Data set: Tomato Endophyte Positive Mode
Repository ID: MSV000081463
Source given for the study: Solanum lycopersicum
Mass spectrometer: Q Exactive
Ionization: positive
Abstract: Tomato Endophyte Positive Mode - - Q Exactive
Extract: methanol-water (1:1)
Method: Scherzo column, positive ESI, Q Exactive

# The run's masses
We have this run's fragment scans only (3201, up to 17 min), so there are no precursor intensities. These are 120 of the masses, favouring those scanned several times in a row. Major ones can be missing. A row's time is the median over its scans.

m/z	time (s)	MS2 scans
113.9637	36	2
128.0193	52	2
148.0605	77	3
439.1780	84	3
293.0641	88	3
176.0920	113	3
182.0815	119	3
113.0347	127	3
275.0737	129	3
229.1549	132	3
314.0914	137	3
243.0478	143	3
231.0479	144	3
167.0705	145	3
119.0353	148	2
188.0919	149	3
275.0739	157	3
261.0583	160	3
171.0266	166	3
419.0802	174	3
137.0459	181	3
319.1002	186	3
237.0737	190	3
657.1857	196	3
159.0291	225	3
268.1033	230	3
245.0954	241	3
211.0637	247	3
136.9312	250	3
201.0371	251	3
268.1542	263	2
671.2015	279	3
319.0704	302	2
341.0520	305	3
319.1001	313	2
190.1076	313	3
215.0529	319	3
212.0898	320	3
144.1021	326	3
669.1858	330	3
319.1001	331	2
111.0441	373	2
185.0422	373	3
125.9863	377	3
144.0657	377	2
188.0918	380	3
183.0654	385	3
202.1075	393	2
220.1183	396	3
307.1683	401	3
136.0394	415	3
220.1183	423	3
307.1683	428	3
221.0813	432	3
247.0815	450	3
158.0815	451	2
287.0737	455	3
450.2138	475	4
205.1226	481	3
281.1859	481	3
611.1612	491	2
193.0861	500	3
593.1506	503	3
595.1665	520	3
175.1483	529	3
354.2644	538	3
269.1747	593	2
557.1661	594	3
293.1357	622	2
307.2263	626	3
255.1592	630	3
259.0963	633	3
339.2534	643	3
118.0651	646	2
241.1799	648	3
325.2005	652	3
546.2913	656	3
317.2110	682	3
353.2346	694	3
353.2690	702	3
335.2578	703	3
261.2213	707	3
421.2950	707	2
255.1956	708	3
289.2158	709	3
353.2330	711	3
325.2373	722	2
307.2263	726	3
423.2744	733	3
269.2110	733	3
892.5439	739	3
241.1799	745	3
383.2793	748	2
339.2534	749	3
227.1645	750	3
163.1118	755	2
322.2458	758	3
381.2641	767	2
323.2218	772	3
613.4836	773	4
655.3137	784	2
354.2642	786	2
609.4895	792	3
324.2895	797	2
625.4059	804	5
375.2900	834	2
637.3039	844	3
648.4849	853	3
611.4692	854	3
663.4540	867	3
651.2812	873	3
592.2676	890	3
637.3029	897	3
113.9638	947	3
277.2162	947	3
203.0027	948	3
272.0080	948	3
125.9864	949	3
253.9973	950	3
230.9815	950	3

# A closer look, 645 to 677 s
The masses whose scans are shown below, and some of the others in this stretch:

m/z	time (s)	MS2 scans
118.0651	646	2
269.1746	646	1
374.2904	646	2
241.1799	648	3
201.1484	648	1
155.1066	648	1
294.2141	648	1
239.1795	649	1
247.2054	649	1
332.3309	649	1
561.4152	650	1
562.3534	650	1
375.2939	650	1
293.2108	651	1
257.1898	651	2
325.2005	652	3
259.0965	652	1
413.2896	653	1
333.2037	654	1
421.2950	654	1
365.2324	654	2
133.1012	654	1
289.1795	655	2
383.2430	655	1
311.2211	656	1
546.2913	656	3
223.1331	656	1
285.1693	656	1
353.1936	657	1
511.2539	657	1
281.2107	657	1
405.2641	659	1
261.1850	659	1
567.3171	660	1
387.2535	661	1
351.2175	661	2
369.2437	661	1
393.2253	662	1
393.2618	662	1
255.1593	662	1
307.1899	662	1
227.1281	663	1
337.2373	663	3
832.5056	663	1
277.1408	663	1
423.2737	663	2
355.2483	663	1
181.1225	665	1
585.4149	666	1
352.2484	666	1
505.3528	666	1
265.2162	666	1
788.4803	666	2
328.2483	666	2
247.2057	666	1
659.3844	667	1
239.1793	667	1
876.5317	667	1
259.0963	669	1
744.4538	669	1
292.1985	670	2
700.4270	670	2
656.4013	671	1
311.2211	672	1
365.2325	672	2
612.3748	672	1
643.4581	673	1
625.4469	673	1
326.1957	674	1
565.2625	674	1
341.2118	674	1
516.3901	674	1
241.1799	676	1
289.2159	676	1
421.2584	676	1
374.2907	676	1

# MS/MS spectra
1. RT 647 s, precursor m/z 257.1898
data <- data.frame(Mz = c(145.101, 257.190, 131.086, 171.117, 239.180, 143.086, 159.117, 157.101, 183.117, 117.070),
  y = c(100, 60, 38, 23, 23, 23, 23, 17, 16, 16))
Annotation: The ion is C18H25O+. (p = 1.00).
Peak assignments: 257.190 = C18H25O+ (precursor); 239.180 = C18H23+ (H2O lost); 183.117 = C14H15+ (C4H10O lost); 171.117 = C13H15+ (C5H10O lost); 159.117 = C12H15+ (C6H10O lost); 157.101 = C12H13+; 145.101 = C11H13+; 143.086 = C11H11+; 131.086 = C10H11+; 117.070 = C9H9+

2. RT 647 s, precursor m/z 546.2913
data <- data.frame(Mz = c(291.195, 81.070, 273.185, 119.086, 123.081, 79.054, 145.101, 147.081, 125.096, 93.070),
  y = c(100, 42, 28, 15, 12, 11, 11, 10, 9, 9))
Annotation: C26H44NO11+; most likely C26H40O11 as [M+NH4]+. No structure assigned. (p = 0.99).
Peak assignments: 291.195 = C18H27O3+; 273.185 = C18H25O2+; 147.081 = C10H11O+; 145.101 = C11H13+; 125.096 = C8H13O+; 123.081 = C8H11O+; 119.086 = C9H11+; 93.070 = C7H9+; 81.070 = C6H9+; 79.054 = C6H7+

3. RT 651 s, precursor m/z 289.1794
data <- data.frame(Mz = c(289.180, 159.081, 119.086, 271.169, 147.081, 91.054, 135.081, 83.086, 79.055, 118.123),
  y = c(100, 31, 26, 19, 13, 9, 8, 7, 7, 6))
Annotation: The ion is C18H25O3+. (p = 1.00).
Peak assignments: 289.180 = C18H25O3+ (precursor); 271.169 = C18H23O2+ (H2O lost); 159.081 = C11H11O+; 147.081 = C10H11O+; 135.081 = C9H11O+; 119.086 = C9H11+; 91.054 = C7H7+; 83.086 = C6H11+; 79.055 = C6H7+

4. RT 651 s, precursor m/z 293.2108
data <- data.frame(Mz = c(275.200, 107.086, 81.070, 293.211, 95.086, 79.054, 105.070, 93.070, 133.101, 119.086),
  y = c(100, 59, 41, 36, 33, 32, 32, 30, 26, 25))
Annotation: The ion is C18H29O3+. (p = 1.00). Likely class: Fatty Acyls.
Peak assignments: 293.211 = C18H29O3+ (precursor); 275.200 = C18H27O2+ (H2O lost); 133.101 = C10H13+; 119.086 = C9H11+; 107.086 = C8H11+; 105.070 = C8H9+; 95.086 = C7H11+; 93.070 = C7H9+; 81.070 = C6H9+; 79.054 = C6H7+

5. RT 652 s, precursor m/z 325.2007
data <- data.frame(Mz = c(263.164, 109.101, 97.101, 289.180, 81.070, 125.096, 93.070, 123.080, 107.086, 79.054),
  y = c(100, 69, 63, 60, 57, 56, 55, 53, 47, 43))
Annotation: Tentative composition C18H29O5+. (p = 0.84).
Peak assignments: 289.180 = C18H25O3+ (2 H2O lost); 263.164 = C16H23O3+ (C2H6O2 lost); 125.096 = C8H13O+; 123.080 = C8H11O+; 109.101 = C8H13+; 107.086 = C8H11+; 97.101 = C7H13+; 93.070 = C7H9+; 81.070 = C6H9+; 79.054 = C6H7+

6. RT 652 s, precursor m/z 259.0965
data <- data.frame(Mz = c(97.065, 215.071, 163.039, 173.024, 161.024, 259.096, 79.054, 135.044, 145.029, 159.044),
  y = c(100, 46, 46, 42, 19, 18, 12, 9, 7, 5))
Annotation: The ion is C15H15O4+. (p = 0.99).
Peak assignments: 259.096 = C15H15O4+ (precursor); 215.071 = C13H11O3+ (C2H4O lost); 163.039 = C9H7O3+ (C6H8O lost); 161.024 = C9H5O3+ (C6H10O lost); 159.044 = C10H7O2+; 145.029 = C9H5O2+; 135.044 = C8H7O2+; 97.065 = C6H9O+; 79.054 = C6H7+

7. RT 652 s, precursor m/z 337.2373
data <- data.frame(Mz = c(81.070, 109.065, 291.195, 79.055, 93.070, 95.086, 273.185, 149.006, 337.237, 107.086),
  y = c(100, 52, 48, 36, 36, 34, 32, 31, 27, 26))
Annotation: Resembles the [M+H-H2O]+ spectrum of FA 18:3;O2 (m/z 293.2111); the precursor differs by +C2H4O. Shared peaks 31, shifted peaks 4. Ion formula C20H33O4+. The link is tentative.
Peak assignments: 337.237 = C20H33O4+ (precursor); 109.065 = C7H9O+; 107.086 = C8H11+; 95.086 = C7H11+; 93.070 = C7H9+; 81.070 = C6H9+; 79.055 = C6H7+

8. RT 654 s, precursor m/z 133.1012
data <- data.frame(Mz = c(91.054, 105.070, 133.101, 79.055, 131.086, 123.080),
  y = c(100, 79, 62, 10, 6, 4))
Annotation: The ion is C10H13+. (p = 1.00).
Peak assignments: 133.101 = C10H13+ (precursor); 105.070 = C8H9+ (C2H4 lost); 91.054 = C7H7+ (C3H6 lost); 79.055 = C6H7+ (C4H6 lost)

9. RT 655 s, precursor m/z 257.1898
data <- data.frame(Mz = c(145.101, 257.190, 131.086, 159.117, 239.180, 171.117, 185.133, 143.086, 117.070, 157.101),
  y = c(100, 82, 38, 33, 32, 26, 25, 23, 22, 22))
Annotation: The ion is C18H25O+. (p = 1.00).
Peak assignments: 257.190 = C18H25O+ (precursor); 239.180 = C18H23+ (H2O lost); 185.133 = C14H17+ (C4H8O lost); 171.117 = C13H15+ (C5H10O lost); 159.117 = C12H15+ (C6H10O lost); 157.101 = C12H13+; 145.101 = C11H13+; 143.086 = C11H11+; 131.086 = C10H11+; 117.070 = C9H9+

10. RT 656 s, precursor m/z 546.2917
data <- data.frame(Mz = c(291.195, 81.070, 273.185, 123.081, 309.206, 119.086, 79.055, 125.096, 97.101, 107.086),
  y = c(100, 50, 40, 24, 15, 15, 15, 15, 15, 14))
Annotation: C26H44NO11+; most likely C26H40O11 as [M+NH4]+. No structure assigned. (p = 0.99).
Peak assignments: 309.206 = C18H29O4+; 291.195 = C18H27O3+; 273.185 = C18H25O2+; 125.096 = C8H13O+; 123.081 = C8H11O+; 119.086 = C9H11+; 107.086 = C8H11+; 97.101 = C7H13+; 81.070 = C6H9+; 79.055 = C6H7+

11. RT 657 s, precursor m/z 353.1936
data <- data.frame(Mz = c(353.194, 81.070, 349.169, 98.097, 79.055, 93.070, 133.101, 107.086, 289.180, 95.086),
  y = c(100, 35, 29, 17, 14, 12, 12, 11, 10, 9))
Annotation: Tentative composition C17H30NaO6+. Another ion of the same compound would help confirm this. (p = 0.71).
Peak assignments: 353.194 = C17H30NaO6+ (precursor); 133.101 = C10H13+; 107.086 = C8H11+; 95.086 = C7H11+; 93.070 = C7H9+; 81.070 = C6H9+; 79.055 = C6H7+

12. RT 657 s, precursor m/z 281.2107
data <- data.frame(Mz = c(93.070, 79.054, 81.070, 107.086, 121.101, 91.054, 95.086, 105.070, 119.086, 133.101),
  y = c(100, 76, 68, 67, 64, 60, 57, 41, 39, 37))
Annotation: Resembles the [M+H]+ spectrum of ilicic acid (C=C(C(=O)O)C1CCC2(C)CCCC(C)(O)C2C1, m/z 253.1798); the precursor differs by +C2H4. 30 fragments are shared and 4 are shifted. Formula C17H28O3, [M+H]+. The scaffold is a hypothesis.
Peak assignments: 133.101 = C10H13+; 119.086 = C9H11+; 107.086 = C8H11+; 105.070 = C8H9+; 95.086 = C7H11+; 93.070 = C7H9+; 91.054 = C7H7+; 81.070 = C6H9+; 79.054 = C6H7+

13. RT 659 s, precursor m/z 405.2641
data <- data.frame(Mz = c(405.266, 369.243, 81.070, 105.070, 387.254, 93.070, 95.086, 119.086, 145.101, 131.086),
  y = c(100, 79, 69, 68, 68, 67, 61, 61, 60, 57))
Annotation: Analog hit: Bufalin | CC12CCC(O)CC1CCC1C2CCC2(C)C(c3ccc(=O)oc3)CCC12O | [M+H]+ | delta +18.0106 | +H2O. (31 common, 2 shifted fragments) That gives C24H37O5+. Probably water added: a hydrated form, or a less dehydrated ion of the same compound; the site is not known. Treat the relationship as a lead only.
Peak assignments: 405.266 = C24H37O5+ (precursor); 387.254 = C24H35O4+ (H2O lost); 369.243 = C24H33O3+ (2 H2O lost); 145.101 = C11H13+; 131.086 = C10H11+; 119.086 = C9H11+; 105.070 = C8H9+; 95.086 = C7H11+; 93.070 = C7H9+; 81.070 = C6H9+

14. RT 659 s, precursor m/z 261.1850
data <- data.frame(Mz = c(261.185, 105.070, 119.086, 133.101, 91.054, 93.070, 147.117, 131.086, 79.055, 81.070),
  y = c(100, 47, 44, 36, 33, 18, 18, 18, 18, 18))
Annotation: The ion is C17H25O2+. (p = 0.99).
Peak assignments: 261.185 = C17H25O2+ (precursor); 147.117 = C11H15+; 133.101 = C10H13+; 131.086 = C10H11+; 119.086 = C9H11+; 105.070 = C8H9+; 93.070 = C7H9+; 91.054 = C7H7+; 81.070 = C6H9+; 79.055 = C6H7+

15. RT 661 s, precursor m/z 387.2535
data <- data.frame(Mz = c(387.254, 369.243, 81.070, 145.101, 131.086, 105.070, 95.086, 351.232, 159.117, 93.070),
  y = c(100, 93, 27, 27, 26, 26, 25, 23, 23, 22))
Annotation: The ion is C24H35O4+. (p = 1.00).
Peak assignments: 387.254 = C24H35O4+ (precursor); 369.243 = C24H33O3+ (H2O lost); 351.232 = C24H31O2+ (2 H2O lost); 159.117 = C12H15+; 145.101 = C11H13+; 131.086 = C10H11+; 105.070 = C8H9+; 95.086 = C7H11+; 93.070 = C7H9+; 81.070 = C6H9+

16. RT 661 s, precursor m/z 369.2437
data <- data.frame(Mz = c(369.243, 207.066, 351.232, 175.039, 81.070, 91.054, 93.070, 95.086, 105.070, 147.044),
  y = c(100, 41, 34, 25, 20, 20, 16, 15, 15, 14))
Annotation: Tentative composition C24H33O3+. A better scan would help confirm this. (p = 0.76).
Peak assignments: 369.243 = C24H33O3+ (precursor); 351.232 = C24H31O2+ (H2O lost); 175.039 = C10H7O3+; 147.044 = C9H7O2+; 105.070 = C8H9+; 95.086 = C7H11+; 93.070 = C7H9+; 91.054 = C7H7+; 81.070 = C6H9+

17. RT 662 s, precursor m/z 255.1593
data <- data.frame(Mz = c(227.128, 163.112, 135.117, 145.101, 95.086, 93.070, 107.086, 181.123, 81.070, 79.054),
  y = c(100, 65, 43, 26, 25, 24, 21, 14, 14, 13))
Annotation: C14H23O4+; most likely C14H22O4 as [M+H]+. No structure assigned. (p = 0.98).
Peak assignments: 227.128 = C12H19O4+ (C2H4 lost); 181.123 = C11H17O2+ (C3H6O2 lost); 163.112 = C11H15O+ (C3H8O3 lost); 145.101 = C11H13+; 135.117 = C10H15+; 107.086 = C8H11+; 95.086 = C7H11+; 93.070 = C7H9+; 81.070 = C6H9+; 79.054 = C6H7+

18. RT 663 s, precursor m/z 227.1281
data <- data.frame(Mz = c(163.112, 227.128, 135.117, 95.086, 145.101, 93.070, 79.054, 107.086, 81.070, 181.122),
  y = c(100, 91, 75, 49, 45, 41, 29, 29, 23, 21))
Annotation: The ion is C12H19O4+. (p = 1.00).
Peak assignments: 227.128 = C12H19O4+ (precursor); 181.122 = C11H17O2+ (CH2O2 lost); 163.112 = C11H15O+ (CH2O2 + H2O lost); 145.101 = C11H13+; 135.117 = C10H15+ (C2H4O4 lost); 107.086 = C8H11+; 95.086 = C7H11+; 93.070 = C7H9+; 81.070 = C6H9+; 79.054 = C6H7+

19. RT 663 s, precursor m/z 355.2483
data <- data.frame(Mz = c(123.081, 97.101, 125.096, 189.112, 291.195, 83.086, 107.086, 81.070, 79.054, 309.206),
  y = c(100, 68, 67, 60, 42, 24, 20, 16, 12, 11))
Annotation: C20H35O5+; most likely C20H34O5 as [M+H]+. No structure assigned. (p = 0.97).
Peak assignments: 309.206 = C18H29O4+ (C2H6O lost); 291.195 = C18H27O3+; 189.112 = C9H17O4+; 125.096 = C8H13O+; 123.081 = C8H11O+; 107.086 = C8H11+; 97.101 = C7H13+; 83.086 = C6H11+; 81.070 = C6H9+; 79.054 = C6H7+

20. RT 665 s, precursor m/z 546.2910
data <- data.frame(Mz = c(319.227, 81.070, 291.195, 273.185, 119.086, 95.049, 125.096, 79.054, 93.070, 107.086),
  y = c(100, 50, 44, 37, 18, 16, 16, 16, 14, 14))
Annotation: C26H44NO11+; most likely C26H40O11 as [M+NH4]+. No structure assigned. (p = 0.97).
Peak assignments: 319.227 = C20H31O3+; 291.195 = C18H27O3+; 273.185 = C18H25O2+; 125.096 = C8H13O+; 119.086 = C9H11+; 107.086 = C8H11+; 95.049 = C6H7O+; 93.070 = C7H9+; 81.070 = C6H9+; 79.054 = C6H7+

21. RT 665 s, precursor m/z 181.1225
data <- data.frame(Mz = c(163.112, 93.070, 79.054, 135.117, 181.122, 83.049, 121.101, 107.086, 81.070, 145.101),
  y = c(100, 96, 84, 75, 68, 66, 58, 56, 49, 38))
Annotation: The ion is C11H17O2+. (p = 1.00).
Peak assignments: 181.122 = C11H17O2+ (precursor); 163.112 = C11H15O+ (H2O lost); 145.101 = C11H13+ (2 H2O lost); 135.117 = C10H15+ (CH2O2 lost); 107.086 = C8H11+ (C3H6O2 lost); 93.070 = C7H9+ (C4H8O2 lost); 83.049 = C5H7O+ (C6H10O lost); 81.070 = C6H9+; 79.054 = C6H7+

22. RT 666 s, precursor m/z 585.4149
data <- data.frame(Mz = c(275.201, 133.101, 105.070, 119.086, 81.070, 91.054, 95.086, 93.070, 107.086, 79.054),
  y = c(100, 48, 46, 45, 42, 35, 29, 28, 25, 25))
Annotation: The ion is C36H57O6+. (p = 0.94).
Peak assignments: 275.201 = C18H27O2+; 133.101 = C10H13+; 119.086 = C9H11+; 107.086 = C8H11+; 105.070 = C8H9+; 95.086 = C7H11+; 93.070 = C7H9+; 91.054 = C7H7+; 81.070 = C6H9+; 79.054 = C6H7+

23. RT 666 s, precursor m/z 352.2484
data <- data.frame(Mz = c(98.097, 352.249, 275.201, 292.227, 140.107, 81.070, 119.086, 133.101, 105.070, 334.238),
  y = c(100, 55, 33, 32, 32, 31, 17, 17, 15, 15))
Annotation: The ion is C20H34NO4+. (p = 0.99).
Peak assignments: 352.249 = C20H34NO4+ (precursor); 334.238 = C20H32NO3+ (H2O lost); 292.227 = C18H30NO2+ (C2H4O2 lost); 275.201 = C18H27O2+ (C2H7NO2 lost); 140.107 = C8H14NO+; 133.101 = C10H13+; 119.086 = C9H11+; 105.070 = C8H9+; 98.097 = C6H12N+; 81.070 = C6H9+

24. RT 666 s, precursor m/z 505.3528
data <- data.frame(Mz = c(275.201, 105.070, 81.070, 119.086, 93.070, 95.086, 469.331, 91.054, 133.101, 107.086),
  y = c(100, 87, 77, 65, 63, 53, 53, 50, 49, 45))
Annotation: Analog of Enoxolone (CC1(C(=O)O)CCC2(C)CCC3(C)C(=C2C1)CC(=O)C1C2(C)CCC(O)C(C)(C)C2CCC13C); mass difference +34.0055, +H2O2. 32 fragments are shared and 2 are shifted. That gives C30H48O6 ([M+H]+). The formula is firmer than the structure.
Peak assignments: 133.101 = C10H13+; 119.086 = C9H11+; 107.086 = C8H11+; 105.070 = C8H9+; 95.086 = C7H11+; 93.070 = C7H9+; 91.054 = C7H7+; 81.070 = C6H9+

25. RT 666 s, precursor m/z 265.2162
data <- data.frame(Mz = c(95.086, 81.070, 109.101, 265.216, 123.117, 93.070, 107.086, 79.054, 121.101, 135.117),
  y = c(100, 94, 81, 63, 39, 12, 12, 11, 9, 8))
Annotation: A weak lead: FA 16:3 methyl ester, C17H28O2, [M+H]+. (p = 0.57).
Peak assignments: 265.216 = C17H29O2+ (precursor); 135.117 = C10H15+; 123.117 = C9H15+; 109.101 = C8H13+; 107.086 = C8H11+; 95.086 = C7H11+; 93.070 = C7H9+; 81.070 = C6H9+; 79.054 = C6H7+

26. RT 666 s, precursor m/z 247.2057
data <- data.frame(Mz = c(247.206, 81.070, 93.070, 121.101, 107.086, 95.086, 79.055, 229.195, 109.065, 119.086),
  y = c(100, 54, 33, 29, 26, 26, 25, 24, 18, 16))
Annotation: Appears at about the same time as scan 25, and together they fit one molecule, C17H28O2, as [M+H]+ there and [M+H-H2O]+ here. The ion is then C17H27O+.
Peak assignments: 247.206 = C17H27O+ (precursor); 229.195 = C17H25+ (H2O lost); 119.086 = C9H11+; 109.065 = C7H9O+; 107.086 = C8H11+; 95.086 = C7H11+; 93.070 = C7H9+; 81.070 = C6H9+; 79.055 = C6H7+

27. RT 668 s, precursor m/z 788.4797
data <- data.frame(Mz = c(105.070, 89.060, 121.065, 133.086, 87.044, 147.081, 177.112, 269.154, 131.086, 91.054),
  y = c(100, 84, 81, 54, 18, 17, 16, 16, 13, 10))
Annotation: C40H70NO14+; most likely C40H66O14 as [M+NH4]+. No structure assigned. (p = 0.80).
Peak assignments: 269.154 = C18H21O2+; 177.112 = C8H17O4+; 147.081 = C10H11O+; 133.086 = C6H13O3+; 131.086 = C10H11+; 121.065 = C8H9O+; 105.070 = C8H9+; 91.054 = C7H7+; 89.060 = C4H9O2+; 87.044 = C4H7O2+

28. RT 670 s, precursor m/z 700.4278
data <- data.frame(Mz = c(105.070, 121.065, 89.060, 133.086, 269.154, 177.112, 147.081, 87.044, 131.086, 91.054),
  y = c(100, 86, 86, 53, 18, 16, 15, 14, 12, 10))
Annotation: C36H62NO12+; most likely C36H58O12 as [M+NH4]+. No structure assigned. (p = 0.96).
Peak assignments: 269.154 = C18H21O2+; 177.112 = C8H17O4+; 147.081 = C10H11O+; 133.086 = C6H13O3+; 131.086 = C10H11+; 121.065 = C8H9O+; 105.070 = C8H9+; 91.054 = C7H7+; 89.060 = C4H9O2+; 87.044 = C4H7O2+

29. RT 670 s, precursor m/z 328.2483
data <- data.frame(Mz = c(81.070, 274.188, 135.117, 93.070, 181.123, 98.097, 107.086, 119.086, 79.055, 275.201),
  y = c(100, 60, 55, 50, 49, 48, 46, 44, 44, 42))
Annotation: The ion is C18H34NO4+. (p = 1.00).
Peak assignments: 275.201 = C18H27O2+ (2 H2O + NH3 lost); 181.123 = C11H17O2+; 135.117 = C10H15+; 119.086 = C9H11+; 107.086 = C8H11+; 93.070 = C7H9+; 81.070 = C6H9+; 79.055 = C6H7+

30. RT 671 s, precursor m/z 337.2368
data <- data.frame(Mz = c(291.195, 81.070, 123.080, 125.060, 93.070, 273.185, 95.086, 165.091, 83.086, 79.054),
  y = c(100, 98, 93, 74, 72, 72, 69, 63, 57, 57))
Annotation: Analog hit: FA 18:3;O2 | [M+H-H2O]+ | delta +44.0262 | +C2H4O. 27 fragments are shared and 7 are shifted. That gives C20H33O4+. The scaffold is a hypothesis.
Peak assignments: 165.091 = C10H13O2+; 125.060 = C7H9O2+; 123.080 = C8H11O+; 95.086 = C7H11+; 93.070 = C7H9+; 83.086 = C6H11+; 81.070 = C6H9+; 79.054 = C6H7+

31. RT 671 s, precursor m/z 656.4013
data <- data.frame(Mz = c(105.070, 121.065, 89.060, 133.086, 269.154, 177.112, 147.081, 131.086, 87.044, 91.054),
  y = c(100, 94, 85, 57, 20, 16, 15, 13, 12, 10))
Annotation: C34H58NO11+; most likely C34H54O11 as [M+NH4]+. No structure assigned. (p = 0.97).
Peak assignments: 269.154 = C18H21O2+; 177.112 = C8H17O4+; 147.081 = C10H11O+; 133.086 = C6H13O3+; 131.086 = C10H11+; 121.065 = C8H9O+; 105.070 = C8H9+; 91.054 = C7H7+; 89.060 = C4H9O2+; 87.044 = C4H7O2+
Possible structures for C34H54O11 [M+NH4]+ (probability): CC(c1ccccc1)c1ccc(OCCOCCOCCOCCOCCOCCOCCOCCOCCOCCO)cc1 (in silico), p=0.08; CC(c1ccccc1)c1ccccc1OCCOCCOCCOCCOCCOCCOCCOCCOCCOCCO (in silico), p=0.03; none of these, p=0.89

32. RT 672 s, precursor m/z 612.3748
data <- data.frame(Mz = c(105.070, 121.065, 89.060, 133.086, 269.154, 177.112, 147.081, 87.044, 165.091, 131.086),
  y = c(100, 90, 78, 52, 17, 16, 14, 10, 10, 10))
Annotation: C32H54NO10+; most likely C32H50O10 as [M+NH4]+. No structure assigned. (p = 0.90).
Peak assignments: 269.154 = C18H21O2+; 177.112 = C8H17O4+; 165.091 = C10H13O2+; 147.081 = C10H11O+; 133.086 = C6H13O3+; 131.086 = C10H11+; 121.065 = C8H9O+; 105.070 = C8H9+; 89.060 = C4H9O2+; 87.044 = C4H7O2+
Possible structures for C32H50O10 [M+NH4]+ (probability): CC(c1ccccc1)c1ccc(OCCOCCOCCOCCOCCOCCOCCOCCOCCO)cc1 (in silico), p=0.09; OCCOCCOCCOCCOCCOCCOCCOCCOCCOc1ccccc1CCc1ccccc1 (in silico), p=0.03; none of these, p=0.88

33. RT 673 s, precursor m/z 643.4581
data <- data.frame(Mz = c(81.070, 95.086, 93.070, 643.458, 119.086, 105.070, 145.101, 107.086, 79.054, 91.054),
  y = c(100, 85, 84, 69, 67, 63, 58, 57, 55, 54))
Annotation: The ion is C39H63O7+. (p = 0.97).
Peak assignments: 643.458 = C39H63O7+ (precursor); 145.101 = C11H13+; 119.086 = C9H11+; 107.086 = C8H11+; 105.070 = C8H9+; 95.086 = C7H11+; 93.070 = C7H9+; 91.054 = C7H7+; 81.070 = C6H9+; 79.054 = C6H7+

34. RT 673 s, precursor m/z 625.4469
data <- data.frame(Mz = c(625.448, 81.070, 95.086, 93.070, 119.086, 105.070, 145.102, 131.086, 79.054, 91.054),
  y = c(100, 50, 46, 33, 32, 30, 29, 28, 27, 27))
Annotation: Tentative composition C39H61O6+. (p = 0.81).
Peak assignments: 625.448 = C39H61O6+ (precursor); 145.102 = C11H13+; 131.086 = C10H11+; 119.086 = C9H11+; 105.070 = C8H9+; 95.086 = C7H11+; 93.070 = C7H9+; 91.054 = C7H7+; 81.070 = C6H9+; 79.054 = C6H7+

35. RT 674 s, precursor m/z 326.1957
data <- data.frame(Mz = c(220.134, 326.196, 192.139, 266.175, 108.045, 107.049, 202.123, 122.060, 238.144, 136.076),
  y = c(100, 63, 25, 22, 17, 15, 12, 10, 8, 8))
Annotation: Tentative composition C17H28NO5+. (p = 0.87).
Peak assignments: 326.196 = C17H28NO5+ (precursor); 266.175 = C15H24NO3+ (C2H4O2 lost); 238.144 = C13H20NO3+ (C4H8O2 lost); 220.134 = C13H18NO2+; 192.139 = C12H18NO+; 136.076 = C8H10NO+; 122.060 = C7H8NO+; 108.045 = C6H6NO+; 107.049 = C7H7O+

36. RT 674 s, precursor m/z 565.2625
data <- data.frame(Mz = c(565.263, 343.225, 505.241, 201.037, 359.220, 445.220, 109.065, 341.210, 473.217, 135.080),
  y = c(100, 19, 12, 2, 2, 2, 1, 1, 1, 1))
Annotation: C27H42NaO11+; most likely C27H42O11 as [M+Na]+. No structure assigned. (p = 0.86).
Peak assignments: 565.263 = C27H42NaO11+ (precursor); 505.241 = C25H38NaO9+ (C2H4O2 lost); 445.220 = C23H34NaO7+; 359.220 = C20H32NaO4+; 343.225 = C20H32NaO3+; 341.210 = C20H30NaO3+; 201.037 = C6H10NaO6+; 135.080 = C9H11O+; 109.065 = C7H9O+

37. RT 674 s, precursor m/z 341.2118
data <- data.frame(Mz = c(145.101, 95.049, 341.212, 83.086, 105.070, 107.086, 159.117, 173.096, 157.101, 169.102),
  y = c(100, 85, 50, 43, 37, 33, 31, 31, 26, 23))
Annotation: The ion is C22H29O3+. (p = 0.99).
Peak assignments: 341.212 = C22H29O3+ (precursor); 173.096 = C12H13O+; 169.102 = C13H13+; 159.117 = C12H15+; 157.101 = C12H13+; 145.101 = C11H13+; 107.086 = C8H11+; 105.070 = C8H9+; 95.049 = C6H7O+; 83.086 = C6H11+

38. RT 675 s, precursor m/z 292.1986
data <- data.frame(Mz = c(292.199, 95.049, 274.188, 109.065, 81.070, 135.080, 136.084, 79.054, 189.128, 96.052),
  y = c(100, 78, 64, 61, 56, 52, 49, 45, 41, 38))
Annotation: The ion is C18H27O3+. The selected precursor is its M+1 isotope peak. (p = 0.96)

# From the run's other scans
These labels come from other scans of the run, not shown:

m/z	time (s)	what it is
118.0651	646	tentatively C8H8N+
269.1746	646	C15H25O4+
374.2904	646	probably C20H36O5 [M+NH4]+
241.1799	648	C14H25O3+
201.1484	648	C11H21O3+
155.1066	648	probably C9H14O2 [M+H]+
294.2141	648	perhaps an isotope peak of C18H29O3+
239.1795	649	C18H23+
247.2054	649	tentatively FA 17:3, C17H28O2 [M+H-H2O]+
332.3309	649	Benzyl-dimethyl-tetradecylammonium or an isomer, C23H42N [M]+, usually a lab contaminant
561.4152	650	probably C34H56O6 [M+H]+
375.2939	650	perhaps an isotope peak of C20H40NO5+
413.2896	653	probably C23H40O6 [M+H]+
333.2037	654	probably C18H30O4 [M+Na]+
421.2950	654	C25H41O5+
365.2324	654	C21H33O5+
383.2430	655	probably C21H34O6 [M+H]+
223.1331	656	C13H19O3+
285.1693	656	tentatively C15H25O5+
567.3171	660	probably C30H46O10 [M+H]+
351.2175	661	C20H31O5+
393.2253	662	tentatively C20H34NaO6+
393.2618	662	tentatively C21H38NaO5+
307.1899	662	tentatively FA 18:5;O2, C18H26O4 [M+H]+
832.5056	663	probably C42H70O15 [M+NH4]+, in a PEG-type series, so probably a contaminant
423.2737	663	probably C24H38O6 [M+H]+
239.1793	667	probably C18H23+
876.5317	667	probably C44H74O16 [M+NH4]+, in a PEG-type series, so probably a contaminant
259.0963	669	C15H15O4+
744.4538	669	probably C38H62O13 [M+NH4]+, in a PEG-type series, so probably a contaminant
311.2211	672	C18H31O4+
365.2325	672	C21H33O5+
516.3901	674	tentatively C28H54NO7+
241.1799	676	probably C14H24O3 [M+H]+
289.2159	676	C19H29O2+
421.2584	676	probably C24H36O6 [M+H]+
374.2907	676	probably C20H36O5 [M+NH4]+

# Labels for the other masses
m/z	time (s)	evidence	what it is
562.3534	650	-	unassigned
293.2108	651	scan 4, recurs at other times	C18H29O3+ (perhaps background, or a peak's tail)
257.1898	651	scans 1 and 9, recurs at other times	C18H25O+ (perhaps background, or a peak's tail)
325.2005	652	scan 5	tentatively C18H29O5+
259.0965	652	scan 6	C15H15O4+
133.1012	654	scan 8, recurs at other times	C10H13+ (perhaps background, or a peak's tail)
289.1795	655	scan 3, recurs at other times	C18H25O3+ (perhaps background, or a peak's tail)
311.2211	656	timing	probably [M+H]+ of the molecule that gives 333.2037 (C18H30O4)
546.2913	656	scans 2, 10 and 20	probably C26H40O11 [M+NH4]+
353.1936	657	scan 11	tentatively C17H30NaO6+
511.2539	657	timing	probably [M+H-H2O]+ of the molecule that gives 546.2913 (C26H40O11)
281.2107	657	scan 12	probably C17H28O3 [M+H]+
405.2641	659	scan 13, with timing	probably [M+H-H2O]+ of the molecule that gives 423.2737 (C24H38O6)
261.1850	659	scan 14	C17H25O2+
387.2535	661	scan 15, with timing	probably [M+H-2H2O]+ of the molecule that gives 423.2737 (C24H38O6)
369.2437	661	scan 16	tentatively C24H33O3+
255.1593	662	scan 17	probably C14H22O4 [M+H]+
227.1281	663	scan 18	C12H19O4+
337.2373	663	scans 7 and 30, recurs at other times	C20H33O4+ (perhaps background, or a peak's tail)
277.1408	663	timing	probably [M+Na]+ of the molecule that gives 255.1593 (C14H22O4)
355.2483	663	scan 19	probably C20H34O5 [M+H]+
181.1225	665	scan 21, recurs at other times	C11H17O2+ (perhaps background, or a peak's tail)
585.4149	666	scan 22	C36H57O6+
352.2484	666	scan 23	C20H34NO4+
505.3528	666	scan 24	probably C30H48O6 [M+H]+
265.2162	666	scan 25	tentatively FA 16:3 methyl ester, C17H28O2 [M+H]+
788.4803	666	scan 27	probably C40H66O14 [M+NH4]+, in a PEG-type series, so probably a contaminant
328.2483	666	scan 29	C18H34NO4+
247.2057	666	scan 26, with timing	probably [M+H-H2O]+ of the molecule that gives 265.2162 (tentatively FA 16:3 methyl ester)
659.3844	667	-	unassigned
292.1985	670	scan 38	perhaps an isotope peak of C18H27O3+
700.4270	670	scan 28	probably C36H58O12 [M+NH4]+, in a PEG-type series, so probably a contaminant
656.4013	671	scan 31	probably C34H54O11 [M+NH4]+, in a PEG-type series, so probably a contaminant
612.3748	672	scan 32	probably C32H50O10 [M+NH4]+, in a PEG-type series, so probably a contaminant
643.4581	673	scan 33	C39H63O7+
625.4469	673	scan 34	tentatively C39H61O6+
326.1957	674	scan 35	tentatively C17H28NO5+
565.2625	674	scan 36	probably C27H42O11 [M+Na]+
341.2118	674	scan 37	C22H29O3+

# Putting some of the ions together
- At 654 s, 2 masses probably come from one molecule, C18H30O4: 333.2037 [M+Na]+ and 311.2211 [M+H]+.
- At 656 s, 2 masses probably come from one molecule, C26H40O11: 546.2913 [M+NH4]+ and 511.2539 [M+H-H2O]+.
- At 662 s, 2 masses probably come from one molecule, C14H22O4: 255.1593 [M+H]+ and 277.1408 [M+Na]+.
- At 663 s, 3 masses probably come from one molecule, C24H38O6: 423.2737 [M+H]+, 405.2641 [M+H-H2O]+ and 387.2535 [M+H-2H2O]+.
- At 666 s, 2 masses probably come from one molecule, tentatively FA 16:3 methyl ester (C17H28O2): 265.2162 [M+H]+ and 247.2057 [M+H-H2O]+.